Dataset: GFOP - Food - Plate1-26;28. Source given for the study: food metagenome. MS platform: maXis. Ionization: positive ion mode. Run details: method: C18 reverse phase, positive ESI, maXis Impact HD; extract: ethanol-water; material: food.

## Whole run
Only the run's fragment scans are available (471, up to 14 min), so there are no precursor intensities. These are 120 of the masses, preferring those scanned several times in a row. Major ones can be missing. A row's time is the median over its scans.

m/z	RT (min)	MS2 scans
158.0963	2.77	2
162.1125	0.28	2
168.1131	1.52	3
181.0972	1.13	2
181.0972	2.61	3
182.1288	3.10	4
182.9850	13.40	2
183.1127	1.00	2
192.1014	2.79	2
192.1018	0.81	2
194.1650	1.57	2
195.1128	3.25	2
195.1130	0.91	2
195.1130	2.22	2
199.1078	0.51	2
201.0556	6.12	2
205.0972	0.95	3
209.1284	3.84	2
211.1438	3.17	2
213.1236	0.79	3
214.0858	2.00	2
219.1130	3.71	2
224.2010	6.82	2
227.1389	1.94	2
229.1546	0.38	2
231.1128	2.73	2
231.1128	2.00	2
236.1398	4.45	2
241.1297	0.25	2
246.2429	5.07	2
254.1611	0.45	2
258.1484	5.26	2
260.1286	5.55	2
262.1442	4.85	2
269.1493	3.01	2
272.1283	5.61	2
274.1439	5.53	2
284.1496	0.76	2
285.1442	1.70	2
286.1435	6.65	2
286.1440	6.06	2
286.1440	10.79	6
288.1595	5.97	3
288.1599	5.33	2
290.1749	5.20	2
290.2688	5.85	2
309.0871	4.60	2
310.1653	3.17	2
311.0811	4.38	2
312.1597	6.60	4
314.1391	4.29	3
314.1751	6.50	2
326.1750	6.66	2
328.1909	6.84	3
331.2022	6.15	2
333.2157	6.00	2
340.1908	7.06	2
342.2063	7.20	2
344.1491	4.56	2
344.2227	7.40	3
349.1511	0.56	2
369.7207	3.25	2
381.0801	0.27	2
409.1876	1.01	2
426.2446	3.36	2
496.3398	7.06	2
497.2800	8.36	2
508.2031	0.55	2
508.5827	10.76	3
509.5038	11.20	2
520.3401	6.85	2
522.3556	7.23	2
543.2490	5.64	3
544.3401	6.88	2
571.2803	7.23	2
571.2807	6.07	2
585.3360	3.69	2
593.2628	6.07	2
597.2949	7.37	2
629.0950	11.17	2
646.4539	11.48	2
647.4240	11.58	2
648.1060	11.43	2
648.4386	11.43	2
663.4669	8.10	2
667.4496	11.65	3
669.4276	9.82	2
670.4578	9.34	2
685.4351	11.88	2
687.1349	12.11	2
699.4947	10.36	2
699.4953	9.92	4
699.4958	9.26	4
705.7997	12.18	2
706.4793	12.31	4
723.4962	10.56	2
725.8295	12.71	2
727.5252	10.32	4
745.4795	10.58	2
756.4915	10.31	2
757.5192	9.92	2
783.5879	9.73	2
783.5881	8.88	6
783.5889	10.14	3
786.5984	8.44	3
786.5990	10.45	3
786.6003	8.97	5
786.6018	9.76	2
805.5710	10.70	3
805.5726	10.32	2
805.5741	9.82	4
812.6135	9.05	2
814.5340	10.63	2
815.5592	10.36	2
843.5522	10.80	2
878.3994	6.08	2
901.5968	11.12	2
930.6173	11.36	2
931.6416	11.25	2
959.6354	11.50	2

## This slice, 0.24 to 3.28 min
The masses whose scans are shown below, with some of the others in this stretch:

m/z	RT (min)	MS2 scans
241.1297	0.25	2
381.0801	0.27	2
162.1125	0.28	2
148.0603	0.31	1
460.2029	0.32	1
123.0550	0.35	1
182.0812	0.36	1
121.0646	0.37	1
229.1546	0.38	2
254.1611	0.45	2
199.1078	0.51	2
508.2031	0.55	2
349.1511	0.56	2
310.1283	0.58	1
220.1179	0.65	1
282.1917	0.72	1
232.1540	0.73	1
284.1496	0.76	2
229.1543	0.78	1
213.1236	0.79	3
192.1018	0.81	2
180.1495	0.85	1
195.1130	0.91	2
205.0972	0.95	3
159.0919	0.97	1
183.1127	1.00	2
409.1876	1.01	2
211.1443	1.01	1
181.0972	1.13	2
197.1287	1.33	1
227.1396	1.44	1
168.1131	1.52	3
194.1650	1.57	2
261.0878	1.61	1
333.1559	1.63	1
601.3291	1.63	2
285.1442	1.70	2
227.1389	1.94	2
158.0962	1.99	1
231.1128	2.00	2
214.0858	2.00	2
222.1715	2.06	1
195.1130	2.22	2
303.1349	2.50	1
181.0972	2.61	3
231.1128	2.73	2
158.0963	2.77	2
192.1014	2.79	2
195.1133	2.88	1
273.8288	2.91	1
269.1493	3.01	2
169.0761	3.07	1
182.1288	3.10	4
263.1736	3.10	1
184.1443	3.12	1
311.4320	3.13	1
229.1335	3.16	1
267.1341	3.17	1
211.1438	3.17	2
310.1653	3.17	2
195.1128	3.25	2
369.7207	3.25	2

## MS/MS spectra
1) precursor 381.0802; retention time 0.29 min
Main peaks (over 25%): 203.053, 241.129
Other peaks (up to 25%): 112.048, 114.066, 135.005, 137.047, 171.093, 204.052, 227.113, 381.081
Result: Composition C15H18NaO10+; not identified further. This scan alone may not settle the call. Estimated probability 0.92.
Peak formulas, by exact mass: 203.053 = C6H12NaO6+ (C9H6O4 lost); 381.081 = precursor

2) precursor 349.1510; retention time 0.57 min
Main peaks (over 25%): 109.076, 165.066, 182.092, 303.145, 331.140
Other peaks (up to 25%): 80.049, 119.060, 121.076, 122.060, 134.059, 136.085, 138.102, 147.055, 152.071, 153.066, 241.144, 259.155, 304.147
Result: Ion C16H21N4O5+, likely [M+H]+ of C16H20N4O5; structure open. Estimated probability 0.86.
Peak formulas, by exact mass: 80.049 = C5H6N+; 109.076 = C6H9N2+; 119.060 = C7H7N2+; 121.076 = C7H9N2+; 122.060 = C7H8NO+; 134.059 = C8H8NO+; 138.102 = C7H12N3+; 147.055 = C8H7N2O+; 152.071 = C8H10NO2+ (C8H11N3O3 lost); 153.066 = C7H9N2O2+ (C9H12N2O3 lost); 165.066 = C8H9N2O2+ (C8H12N2O3 lost); 182.092 = C8H12N3O2+ (C8H9NO3 lost); 241.144 = C14H17N4+ (C2H4O5 lost); 259.155 = C14H19N4O+ (C2H2O4 lost); 303.145 = C15H19N4O3+ (CH2O2 lost); 331.140 = C16H19N4O4+ (H2O lost)

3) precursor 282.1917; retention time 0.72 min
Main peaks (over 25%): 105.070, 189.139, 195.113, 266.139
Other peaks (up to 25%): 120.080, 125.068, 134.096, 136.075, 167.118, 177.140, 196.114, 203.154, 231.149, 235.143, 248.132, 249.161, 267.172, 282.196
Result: Low-mass fragments fit 120.080 C8H10N+. Formula: undetermined. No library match.

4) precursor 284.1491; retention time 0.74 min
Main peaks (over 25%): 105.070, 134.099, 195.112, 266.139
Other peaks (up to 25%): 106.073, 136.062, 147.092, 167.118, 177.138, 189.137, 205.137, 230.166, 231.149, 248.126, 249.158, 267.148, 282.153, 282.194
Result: Ion C14H22NO5+, likely [M+H]+ of C14H21NO5; structure open. Estimated probability 0.82.
Peak formulas, by exact mass: 105.070 = C8H9+ (C6H13NO5 lost); 266.139 = C14H20NO4+ (H2O lost)

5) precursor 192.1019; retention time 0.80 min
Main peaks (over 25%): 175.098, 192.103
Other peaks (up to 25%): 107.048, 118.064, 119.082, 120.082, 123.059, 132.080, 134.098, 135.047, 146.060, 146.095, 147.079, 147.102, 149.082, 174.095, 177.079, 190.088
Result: Composition C11H14NO2+; not identified further.

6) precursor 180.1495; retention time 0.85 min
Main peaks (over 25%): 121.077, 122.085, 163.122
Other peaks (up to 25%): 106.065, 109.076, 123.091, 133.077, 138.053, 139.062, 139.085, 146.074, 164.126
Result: Best ion formula, uncertain: C10H18N3+. This spectrum alone may not be enough to confirm it. Estimated probability 0.84.
Peak formulas, by exact mass: 106.065 = C7H8N+ (C3H10N2 lost); 109.076 = C6H9N2+ (C4H9N lost); 121.077 = C7H9N2+ (C3H9N lost); 163.122 = C10H15N2+ (NH3 lost)

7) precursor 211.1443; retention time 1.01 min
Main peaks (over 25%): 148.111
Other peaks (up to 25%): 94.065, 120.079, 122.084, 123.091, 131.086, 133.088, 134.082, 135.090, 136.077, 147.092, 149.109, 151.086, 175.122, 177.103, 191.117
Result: Ion C11H19N2O2+, likely [M+H]+ of C11H18N2O2; structure open. Estimated probability 0.88.
Peak formulas, by exact mass: 94.065 = C6H8N+ (C5H11NO2 lost); 123.091 = C7H11N2+ (C4H8O2 lost); 147.092 = C9H11N2+; 148.111 = C10H14N+ (CH5NO2 lost); 151.086 = C8H11N2O+ (C3H8O lost); 175.122 = C11H15N2+ (2 H2O lost); 177.103 = C10H13N2O+

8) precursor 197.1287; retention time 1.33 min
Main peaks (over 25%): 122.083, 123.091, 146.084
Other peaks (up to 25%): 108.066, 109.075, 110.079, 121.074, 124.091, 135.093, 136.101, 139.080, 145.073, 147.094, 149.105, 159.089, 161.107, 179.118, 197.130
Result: Ion C10H17N2O2+, likely [M+H]+ of C10H16N2O2; structure open. This scan alone may not settle the call. Estimated probability 0.90.
Peak formulas, by exact mass: 109.075 = C6H9N2+ (C4H8O2 lost); 122.083 = C7H10N2+•; 123.091 = C7H11N2+ (C3H6O2 lost); 146.084 = C9H10N2+•; 161.107 = C10H13N2+ (2 H2O lost); 179.118 = C10H15N2O+ (H2O lost); 197.130 = precursor

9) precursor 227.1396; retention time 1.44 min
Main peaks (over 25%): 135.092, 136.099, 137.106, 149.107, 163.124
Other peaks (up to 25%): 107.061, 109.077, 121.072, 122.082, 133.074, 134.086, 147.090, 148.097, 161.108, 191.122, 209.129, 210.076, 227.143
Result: Neutral losses: H2O to 209.129, CH2O2 + H2O to 163.124. Low-mass fragments fit 149.107 C9H13N2+, 148.097 C6H14NO3+. Formula: undetermined. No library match.

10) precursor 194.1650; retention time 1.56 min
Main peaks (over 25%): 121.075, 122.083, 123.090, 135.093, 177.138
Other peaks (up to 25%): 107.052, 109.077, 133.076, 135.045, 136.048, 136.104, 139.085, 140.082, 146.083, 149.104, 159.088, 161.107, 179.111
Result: Best ion formula, uncertain: C11H20N3+. This spectrum alone may not be enough to confirm it.

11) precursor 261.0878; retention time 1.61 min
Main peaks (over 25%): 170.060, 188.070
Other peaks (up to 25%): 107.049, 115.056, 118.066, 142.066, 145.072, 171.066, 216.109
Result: Tentatively O=C(O)C1Cc2c([nH]c3ccccc23)C(C(=O)O)N1 (C13H12N2O4, [M+H]+). Estimated probability 0.59.
Ranked candidates for C13H12N2O4 [M+H]+: 59% O=C(O)C1Cc2c([nH]c3ccccc23)C(C(=O)O)N1; 41% not listed
Peak formulas, by exact mass: 107.049 = C7H7O+ (C6H6N2O3 lost); 118.066 = C8H8N+ (C5H5NO4 lost); 142.066 = C10H8N+ (C3H5NO4 lost); 170.060 = C11H8NO+ (C2H5NO3 lost); 188.070 = C11H10NO2+ (C2H3NO2 lost)

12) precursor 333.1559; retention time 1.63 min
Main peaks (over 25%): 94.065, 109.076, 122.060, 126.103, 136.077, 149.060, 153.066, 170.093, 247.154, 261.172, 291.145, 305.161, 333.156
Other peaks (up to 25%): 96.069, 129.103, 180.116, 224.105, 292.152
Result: [M+H]+ of C16H20N4O4; a weak lead is Glutaminyl-tryptophan, NC(=O)CCC(N)C(=O)NC(Cc1c[nH]c2ccccc12)C(=O)O or something close to it. Estimated probability 0.57. Class: Carboxylic acids and derivatives. This scan alone may not settle the call.
Peak formulas, by exact mass: 94.065 = C6H8N+; 109.076 = C6H9N2+; 122.060 = C7H8NO+; 126.103 = C6H12N3+; 149.060 = C9H9O2+ (C7H12N4O2 lost); 153.066 = C7H9N2O2+ (C9H12N2O2 lost); 170.093 = C7H12N3O2+ (C9H9NO2 lost); 224.105 = C13H12N4+•; 261.172 = C14H21N4O+ (C2O3 lost); 291.145 = C14H19N4O3+ (C2H2O lost); 292.152 = C14H20N4O3+•; 305.161 = C15H21N4O3+ (CO lost); 333.156 = precursor

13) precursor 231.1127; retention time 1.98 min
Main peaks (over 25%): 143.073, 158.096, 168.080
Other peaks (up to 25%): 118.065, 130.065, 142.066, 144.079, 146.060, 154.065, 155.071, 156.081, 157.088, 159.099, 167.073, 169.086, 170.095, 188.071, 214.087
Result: [M+H]+, C13H14N2O2, N1C(C(=O)O)Cc2c([nH]c3ccccc23)C1C, Tetrahydroharman-3-carboxylic acid [level 2]. Class: Alkaloids and derivatives / Harmala alkaloids.
Peak formulas, by exact mass: 118.065 = C8H8N+ (C5H7NO2 lost); 130.065 = C9H8N+ indolylmethyl (quinolinium); 142.066 = C10H8N+ (C3H7NO2 lost); 143.073 = C10H9N+•; 146.060 = C9H8NO+ (C4H7NO lost); 154.065 = C11H8N+ (C2H7NO2 lost); 156.081 = C11H10N+ (C2H5NO2 lost); 157.088 = C11H11N+•; 158.096 = C11H12N+ (C2H3NO2 lost); 168.080 = C12H10N+ (CH5NO2 lost); 188.071 = C11H10NO2+ (C2H5N lost); 214.087 = C13H12NO2+ (NH3 lost)

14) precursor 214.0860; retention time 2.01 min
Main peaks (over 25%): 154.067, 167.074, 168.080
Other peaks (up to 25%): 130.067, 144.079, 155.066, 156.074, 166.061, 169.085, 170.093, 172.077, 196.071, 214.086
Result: Appears at about the same time as scan 13, and the two masses fit one molecule, C13H14N2O2, as [M+H]+ there and [M+H-NH3]+ here. The ion is then C13H12NO2+.
Peak formulas, by exact mass: 167.074 = C12H9N+•; 168.080 = C12H10N+ (CH2O2 lost); 214.086 = precursor

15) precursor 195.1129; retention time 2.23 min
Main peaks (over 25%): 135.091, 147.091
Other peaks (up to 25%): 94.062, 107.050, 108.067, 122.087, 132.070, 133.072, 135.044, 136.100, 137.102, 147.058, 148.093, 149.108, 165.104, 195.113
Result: Ion C10H15N2O2+, likely [M+H]+ of C10H14N2O2; structure open. Estimated probability 0.71.
Peak formulas, by exact mass: 107.050 = C7H7O+ (C3H8N2O lost); 135.044 = C8H7O2+ (C2H8N2 lost); 135.091 = C8H11N2+ (C2H4O2 lost); 136.100 = C8H12N2+•; 147.091 = C9H11N2+ (CH4O2 lost); 149.108 = C9H13N2+ (CH2O2 lost); 195.113 = precursor

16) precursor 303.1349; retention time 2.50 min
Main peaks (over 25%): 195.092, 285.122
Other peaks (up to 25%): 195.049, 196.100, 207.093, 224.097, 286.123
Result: Tentatively Aspergillspin B, OCC(O)C(O)CC(O)c1nccc2c1[nH]c1ccccc12 (C16H18N2O4, [M+H]+). Estimated probability 0.62. Class: Harmala alkaloids.
Ranked candidates for C16H18N2O4 [M+H]+: 62% Aspergillspin B, OCC(O)C(O)CC(O)c1nccc2c1[nH]c1ccccc12; 38% not listed
Peak formulas, by exact mass: 195.092 = C13H11N2+ (C3H8O4 lost); 196.100 = C13H12N2+•; 285.122 = C16H17N2O3+ (H2O lost)

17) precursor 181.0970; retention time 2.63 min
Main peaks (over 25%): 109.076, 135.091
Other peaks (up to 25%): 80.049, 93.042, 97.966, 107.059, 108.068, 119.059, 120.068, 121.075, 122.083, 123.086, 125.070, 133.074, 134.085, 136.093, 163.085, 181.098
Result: Composition C9H13N2O2+; not identified further. Estimated probability 0.99.
Peak formulas, by exact mass: 108.068 = C6H8N2+•; 109.076 = C6H9N2+ (C3H4O2 lost); 121.075 = C7H9N2+ (C2H4O2 lost); 122.083 = C7H10N2+•; 125.070 = C6H9N2O+ (C3H4O lost); 135.091 = C8H11N2+ (CH2O2 lost); 181.098 = precursor

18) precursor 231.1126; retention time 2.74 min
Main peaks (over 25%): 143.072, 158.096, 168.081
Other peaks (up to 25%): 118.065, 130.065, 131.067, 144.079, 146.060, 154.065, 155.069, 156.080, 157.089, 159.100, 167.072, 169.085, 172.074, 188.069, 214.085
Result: Putatively Tetrahydroharman-3-carboxylic acid (C13H14N2O2, [M+H]+): CC1NC(C(=O)O)Cc2c1[nH]c1ccccc21 Regioisomers cannot be ruled out by MS2. Compound class: Alkaloids and derivatives > Harmala alkaloids.
Peak formulas, by exact mass: 118.065 = C8H8N+ (C5H7NO2 lost); 130.065 = C9H8N+ indolylmethyl (quinolinium); 143.072 = C10H9N+•; 146.060 = C9H8NO+ (C4H7NO lost); 154.065 = C11H8N+ (C2H7NO2 lost); 156.080 = C11H10N+ (C2H5NO2 lost); 157.089 = C11H11N+•; 158.096 = C11H12N+ (C2H3NO2 lost); 168.081 = C12H10N+ (CH5NO2 lost)

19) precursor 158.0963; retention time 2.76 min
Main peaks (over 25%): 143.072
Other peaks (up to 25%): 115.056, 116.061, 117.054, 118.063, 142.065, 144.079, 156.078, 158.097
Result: Composition C11H12N+; not identified further. Possibly formed in the source. Estimated probability 0.97.
Peak formulas, by exact mass: 116.061 = C9H8+•; 142.065 = C10H8N+ (CH4 lost); 143.072 = C10H9N+•; 158.097 = precursor

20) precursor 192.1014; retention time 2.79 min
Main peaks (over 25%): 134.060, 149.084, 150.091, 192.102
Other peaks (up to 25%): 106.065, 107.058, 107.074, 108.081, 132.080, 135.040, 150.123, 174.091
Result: Composition C11H14NO2+; not identified further. Estimated probability 1.00. Class: Pyridines and derivatives.
Peak formulas, by exact mass: 106.065 = C7H8N+ (C4H6O2 lost); 108.081 = C7H10N+ (C4H4O2 lost); 132.080 = C9H10N+ (C2H4O2 lost); 134.060 = C8H8NO+ (C3H6O lost); 149.084 = C9H11NO+•; 150.091 = C9H12NO+ (C2H2O lost); 174.091 = C11H12NO+ (H2O lost); 192.102 = precursor

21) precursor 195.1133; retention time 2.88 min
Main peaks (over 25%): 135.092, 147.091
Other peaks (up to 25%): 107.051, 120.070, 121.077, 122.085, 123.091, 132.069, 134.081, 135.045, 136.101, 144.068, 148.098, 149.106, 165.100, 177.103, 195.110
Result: Neutral losses: C2H4O2 to 135.092. Formula: undetermined. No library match.

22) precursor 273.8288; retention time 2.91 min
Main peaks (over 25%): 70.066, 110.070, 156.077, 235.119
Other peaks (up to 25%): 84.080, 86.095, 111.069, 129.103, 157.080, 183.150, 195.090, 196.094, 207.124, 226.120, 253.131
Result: Formula: undetermined. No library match.

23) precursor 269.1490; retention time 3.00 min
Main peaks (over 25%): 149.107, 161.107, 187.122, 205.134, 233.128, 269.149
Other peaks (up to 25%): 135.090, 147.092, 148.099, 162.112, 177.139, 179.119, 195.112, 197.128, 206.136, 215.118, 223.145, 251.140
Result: Ion C13H21N2O4+, likely [M+H]+ of C13H20N2O4; structure open. Estimated probability 0.98.
Peak formulas, by exact mass: 147.092 = C9H11N2+ (C4H10O4 lost); 148.099 = C9H12N2+•; 149.107 = C9H13N2+ (C4H8O4 lost); 161.107 = C10H13N2+ (C3H8O4 lost); 177.139 = C11H17N2+ (C2H4O4 lost); 179.119 = C10H15N2O+ (C3H6O3 lost); 187.122 = C12H15N2+; 195.112 = C10H15N2O2+ (C3H6O2 lost); 197.128 = C10H17N2O2+ (C3H4O2 lost); 205.134 = C12H17N2O+ (CH2O2 + H2O lost); 215.118 = C13H15N2O+ (3 H2O lost); 233.128 = C13H17N2O2+ (2 H2O lost); 269.149 = precursor

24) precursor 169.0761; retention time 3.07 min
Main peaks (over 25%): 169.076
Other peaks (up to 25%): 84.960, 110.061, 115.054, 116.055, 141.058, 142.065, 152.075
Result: Ion C11H9N2+, likely [M+H]+ of C11H8N2; structure open. Estimated probability 0.97.
Ranked candidates for C11H8N2 [M+H]+: 13% Norharman, c1ccc2c(c1)[nH]c1cnccc12; 87% not listed
Peak formulas, by exact mass: 115.054 = C9H7+ (C2H2N2 lost); 142.065 = C10H8N+ (HCN lost); 169.076 = precursor

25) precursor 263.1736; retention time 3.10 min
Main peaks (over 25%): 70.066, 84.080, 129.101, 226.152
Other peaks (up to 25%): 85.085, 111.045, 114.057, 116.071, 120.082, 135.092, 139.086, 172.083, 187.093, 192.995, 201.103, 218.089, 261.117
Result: Low-mass fragments fit 139.086 C7H11N2O+, 116.071 C5H10NO2+, 84.080 C5H10N+. Formula: undetermined. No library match.

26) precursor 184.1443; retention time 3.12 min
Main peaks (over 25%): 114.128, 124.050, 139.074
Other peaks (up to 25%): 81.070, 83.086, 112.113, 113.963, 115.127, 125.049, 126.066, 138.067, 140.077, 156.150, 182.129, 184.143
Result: Low-mass fragments fit 126.066 C5H8N3O+, 114.128 C7H16N+, 83.086 C6H11+, 81.070 C6H9+. Formula: undetermined. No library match.

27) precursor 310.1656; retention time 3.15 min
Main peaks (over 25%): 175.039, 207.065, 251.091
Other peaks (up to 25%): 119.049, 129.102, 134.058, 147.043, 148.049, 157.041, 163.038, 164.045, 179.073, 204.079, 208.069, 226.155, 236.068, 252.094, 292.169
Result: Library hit: Sinapine; C16H24NO5; [M]+; COc1cc(C=CC(=O)OCC[N+](C)(C)C)cc(OC)c1O. (Cinnamic acids and derivatives).
Peak formulas, by exact mass: 119.049 = C8H7O+ (C8H17NO4 lost); 147.043 = C9H7O2+ coumaroyl acylium; 163.038 = C9H7O3+ caffeoyl acylium; 207.065 = C11H11O4+ from *C(=O)C=Cc1cc(OC)c(O)c(OC)c1; 251.091 = C13H15O5+ from *CCOC(=O)C=Cc1cc(OC)c(O)c(OC)c1

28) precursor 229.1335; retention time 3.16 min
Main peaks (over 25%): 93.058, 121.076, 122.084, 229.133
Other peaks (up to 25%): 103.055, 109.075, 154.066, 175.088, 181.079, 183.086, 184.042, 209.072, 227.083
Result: Ion C14H17N2O+, likely [M+H]+ of C14H16N2O; structure open. Estimated probability 0.89.
Peak formulas, by exact mass: 93.058 = C6H7N+•; 103.055 = C8H7+ (C6H10N2O lost); 109.075 = C6H9N2+ (C8H8O lost); 121.076 = C7H9N2+ (C7H8O lost); 122.084 = C7H10N2+•; 154.066 = C11H8N+ (C3H9NO lost); 229.133 = precursor

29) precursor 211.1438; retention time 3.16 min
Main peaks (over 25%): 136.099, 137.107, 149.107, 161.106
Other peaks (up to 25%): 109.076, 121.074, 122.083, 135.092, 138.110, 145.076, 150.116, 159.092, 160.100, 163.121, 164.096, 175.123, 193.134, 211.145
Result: Ion C11H19N2O2+, likely [M+H]+ of C11H18N2O2; structure open. Estimated probability 0.99. Class: Diazines.
Peak formulas, by exact mass: 109.076 = C6H9N2+ (C5H10O2 lost); 135.092 = C8H11N2+ (C3H8O2 lost); 136.099 = C8H12N2+•; 137.107 = C8H13N2+ (C3H6O2 lost); 145.076 = C9H9N2+; 149.107 = C9H13N2+ (C2H6O2 lost); 150.116 = C9H14N2+•; 159.092 = C10H11N2+; 160.100 = C10H12N2+•; 161.106 = C10H13N2+; 175.123 = C11H15N2+ (2 H2O lost); 193.134 = C11H17N2O+ (H2O lost); 211.145 = precursor

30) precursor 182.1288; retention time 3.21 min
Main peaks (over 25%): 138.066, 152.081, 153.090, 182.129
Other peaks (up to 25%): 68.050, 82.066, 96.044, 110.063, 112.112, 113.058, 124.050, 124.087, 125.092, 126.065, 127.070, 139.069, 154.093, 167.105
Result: Ion C9H16N3O+, likely [M+H]+ of C9H15N3O; structure open. Estimated probability 0.99.
Peak formulas, by exact mass: 112.112 = C7H14N+ (C2H2N2O lost); 126.065 = C5H8N3O+ (C4H8 lost); 138.066 = C6H8N3O+ (C3H8 lost); 152.081 = C7H10N3O+ (C2H6 lost); 153.090 = C7H11N3O+•; 182.129 = precursor

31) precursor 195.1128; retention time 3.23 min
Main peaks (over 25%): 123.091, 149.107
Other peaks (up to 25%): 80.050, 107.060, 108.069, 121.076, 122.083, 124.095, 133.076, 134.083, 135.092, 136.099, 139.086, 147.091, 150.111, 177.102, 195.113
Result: Composition C10H15N2O2+; not identified further. Estimated probability 1.00. Class: Diazines.
Peak formulas, by exact mass: 107.060 = C6H7N2+ (C4H8O2 lost); 121.076 = C7H9N2+ (C3H6O2 lost); 122.083 = C7H10N2+•; 123.091 = C7H11N2+ (C3H4O2 lost); 135.092 = C8H11N2+ (C2H4O2 lost); 139.086 = C7H11N2O+ (C3H4O lost); 149.107 = C9H13N2+ (CH2O2 lost); 195.113 = precursor

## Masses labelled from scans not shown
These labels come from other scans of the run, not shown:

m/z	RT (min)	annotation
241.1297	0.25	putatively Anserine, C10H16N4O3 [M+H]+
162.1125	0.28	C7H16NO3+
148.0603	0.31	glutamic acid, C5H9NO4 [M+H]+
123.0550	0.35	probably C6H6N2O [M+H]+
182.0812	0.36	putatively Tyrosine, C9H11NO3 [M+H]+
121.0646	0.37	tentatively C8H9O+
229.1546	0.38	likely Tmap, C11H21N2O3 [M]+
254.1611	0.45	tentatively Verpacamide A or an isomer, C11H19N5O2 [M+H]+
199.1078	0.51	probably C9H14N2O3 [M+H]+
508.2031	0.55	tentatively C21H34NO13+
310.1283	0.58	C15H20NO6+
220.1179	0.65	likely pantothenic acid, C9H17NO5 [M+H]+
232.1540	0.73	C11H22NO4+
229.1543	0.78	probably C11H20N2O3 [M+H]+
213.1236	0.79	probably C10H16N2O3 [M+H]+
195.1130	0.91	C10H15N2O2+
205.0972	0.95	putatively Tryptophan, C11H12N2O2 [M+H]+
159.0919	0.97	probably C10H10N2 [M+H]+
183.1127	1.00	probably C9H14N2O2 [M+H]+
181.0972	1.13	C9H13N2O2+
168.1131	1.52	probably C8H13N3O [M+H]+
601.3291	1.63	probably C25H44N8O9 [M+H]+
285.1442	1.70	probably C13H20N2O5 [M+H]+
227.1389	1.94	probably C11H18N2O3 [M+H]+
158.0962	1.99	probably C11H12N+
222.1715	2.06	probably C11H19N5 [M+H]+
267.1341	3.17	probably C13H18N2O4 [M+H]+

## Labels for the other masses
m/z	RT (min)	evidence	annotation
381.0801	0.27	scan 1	probably C15H18NaO10+
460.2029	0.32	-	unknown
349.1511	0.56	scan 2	probably C16H20N4O5 [M+H]+
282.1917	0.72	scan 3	unknown
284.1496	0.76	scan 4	probably C14H21NO5 [M+H]+
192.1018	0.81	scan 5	probably C11H14NO2+
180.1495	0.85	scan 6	tentatively C10H18N3+
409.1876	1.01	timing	probably [2M+H]+ of the molecule that gives 205.0972 (putatively Tryptophan)
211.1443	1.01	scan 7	probably C11H18N2O2 [M+H]+
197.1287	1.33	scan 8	probably C10H16N2O2 [M+H]+
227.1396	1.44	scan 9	unknown
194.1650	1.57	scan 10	tentatively C11H20N3+
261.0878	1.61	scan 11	tentatively O=C(O)C1Cc2c([nH]c3ccccc23)C(C(=O)O)N1, C13H12N2O4 [M+H]+
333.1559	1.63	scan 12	tentatively Glutaminyl-tryptophan or an isomer, C16H20N4O4 [M+H]+
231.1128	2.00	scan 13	putatively Tetrahydroharman-3-carboxylic acid, C13H14N2O2 [M+H]+
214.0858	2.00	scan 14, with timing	probably [M+H-NH3]+ of the molecule that gives 231.1128 (putatively Tetrahydroharman-3-carboxylic acid)
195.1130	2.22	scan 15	probably C10H14N2O2 [M+H]+
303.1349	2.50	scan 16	tentatively Aspergillspin B, C16H18N2O4 [M+H]+
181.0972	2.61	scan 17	C9H13N2O2+
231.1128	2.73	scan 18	putatively Tetrahydroharman-3-carboxylic acid, C13H14N2O2 [M+H]+
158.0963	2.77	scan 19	probably C11H12N+
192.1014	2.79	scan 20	C11H14NO2+
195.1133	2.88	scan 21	unknown
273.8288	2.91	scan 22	unknown
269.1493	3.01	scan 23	probably C13H20N2O4 [M+H]+
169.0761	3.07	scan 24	probably C11H8N2 [M+H]+
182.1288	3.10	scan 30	probably C9H15N3O [M+H]+
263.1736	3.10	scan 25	unknown
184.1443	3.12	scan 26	unknown
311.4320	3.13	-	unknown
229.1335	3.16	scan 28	probably C14H16N2O [M+H]+
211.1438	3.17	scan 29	probably C11H18N2O2 [M+H]+
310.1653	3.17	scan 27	putatively Sinapine, C16H24NO5 [M]+
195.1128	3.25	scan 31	C10H15N2O2+
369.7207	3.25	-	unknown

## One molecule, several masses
- At 0.95 min, 2 masses probably come from one molecule, putatively Tryptophan (C11H12N2O2): 205.0972 [M+H]+ and 409.1876 [2M+H]+.
- At 2.00 min, 2 masses probably come from one molecule, putatively Tetrahydroharman-3-carboxylic acid (C13H14N2O2): 231.1128 [M+H]+ and 214.0858 [M+H-NH3]+.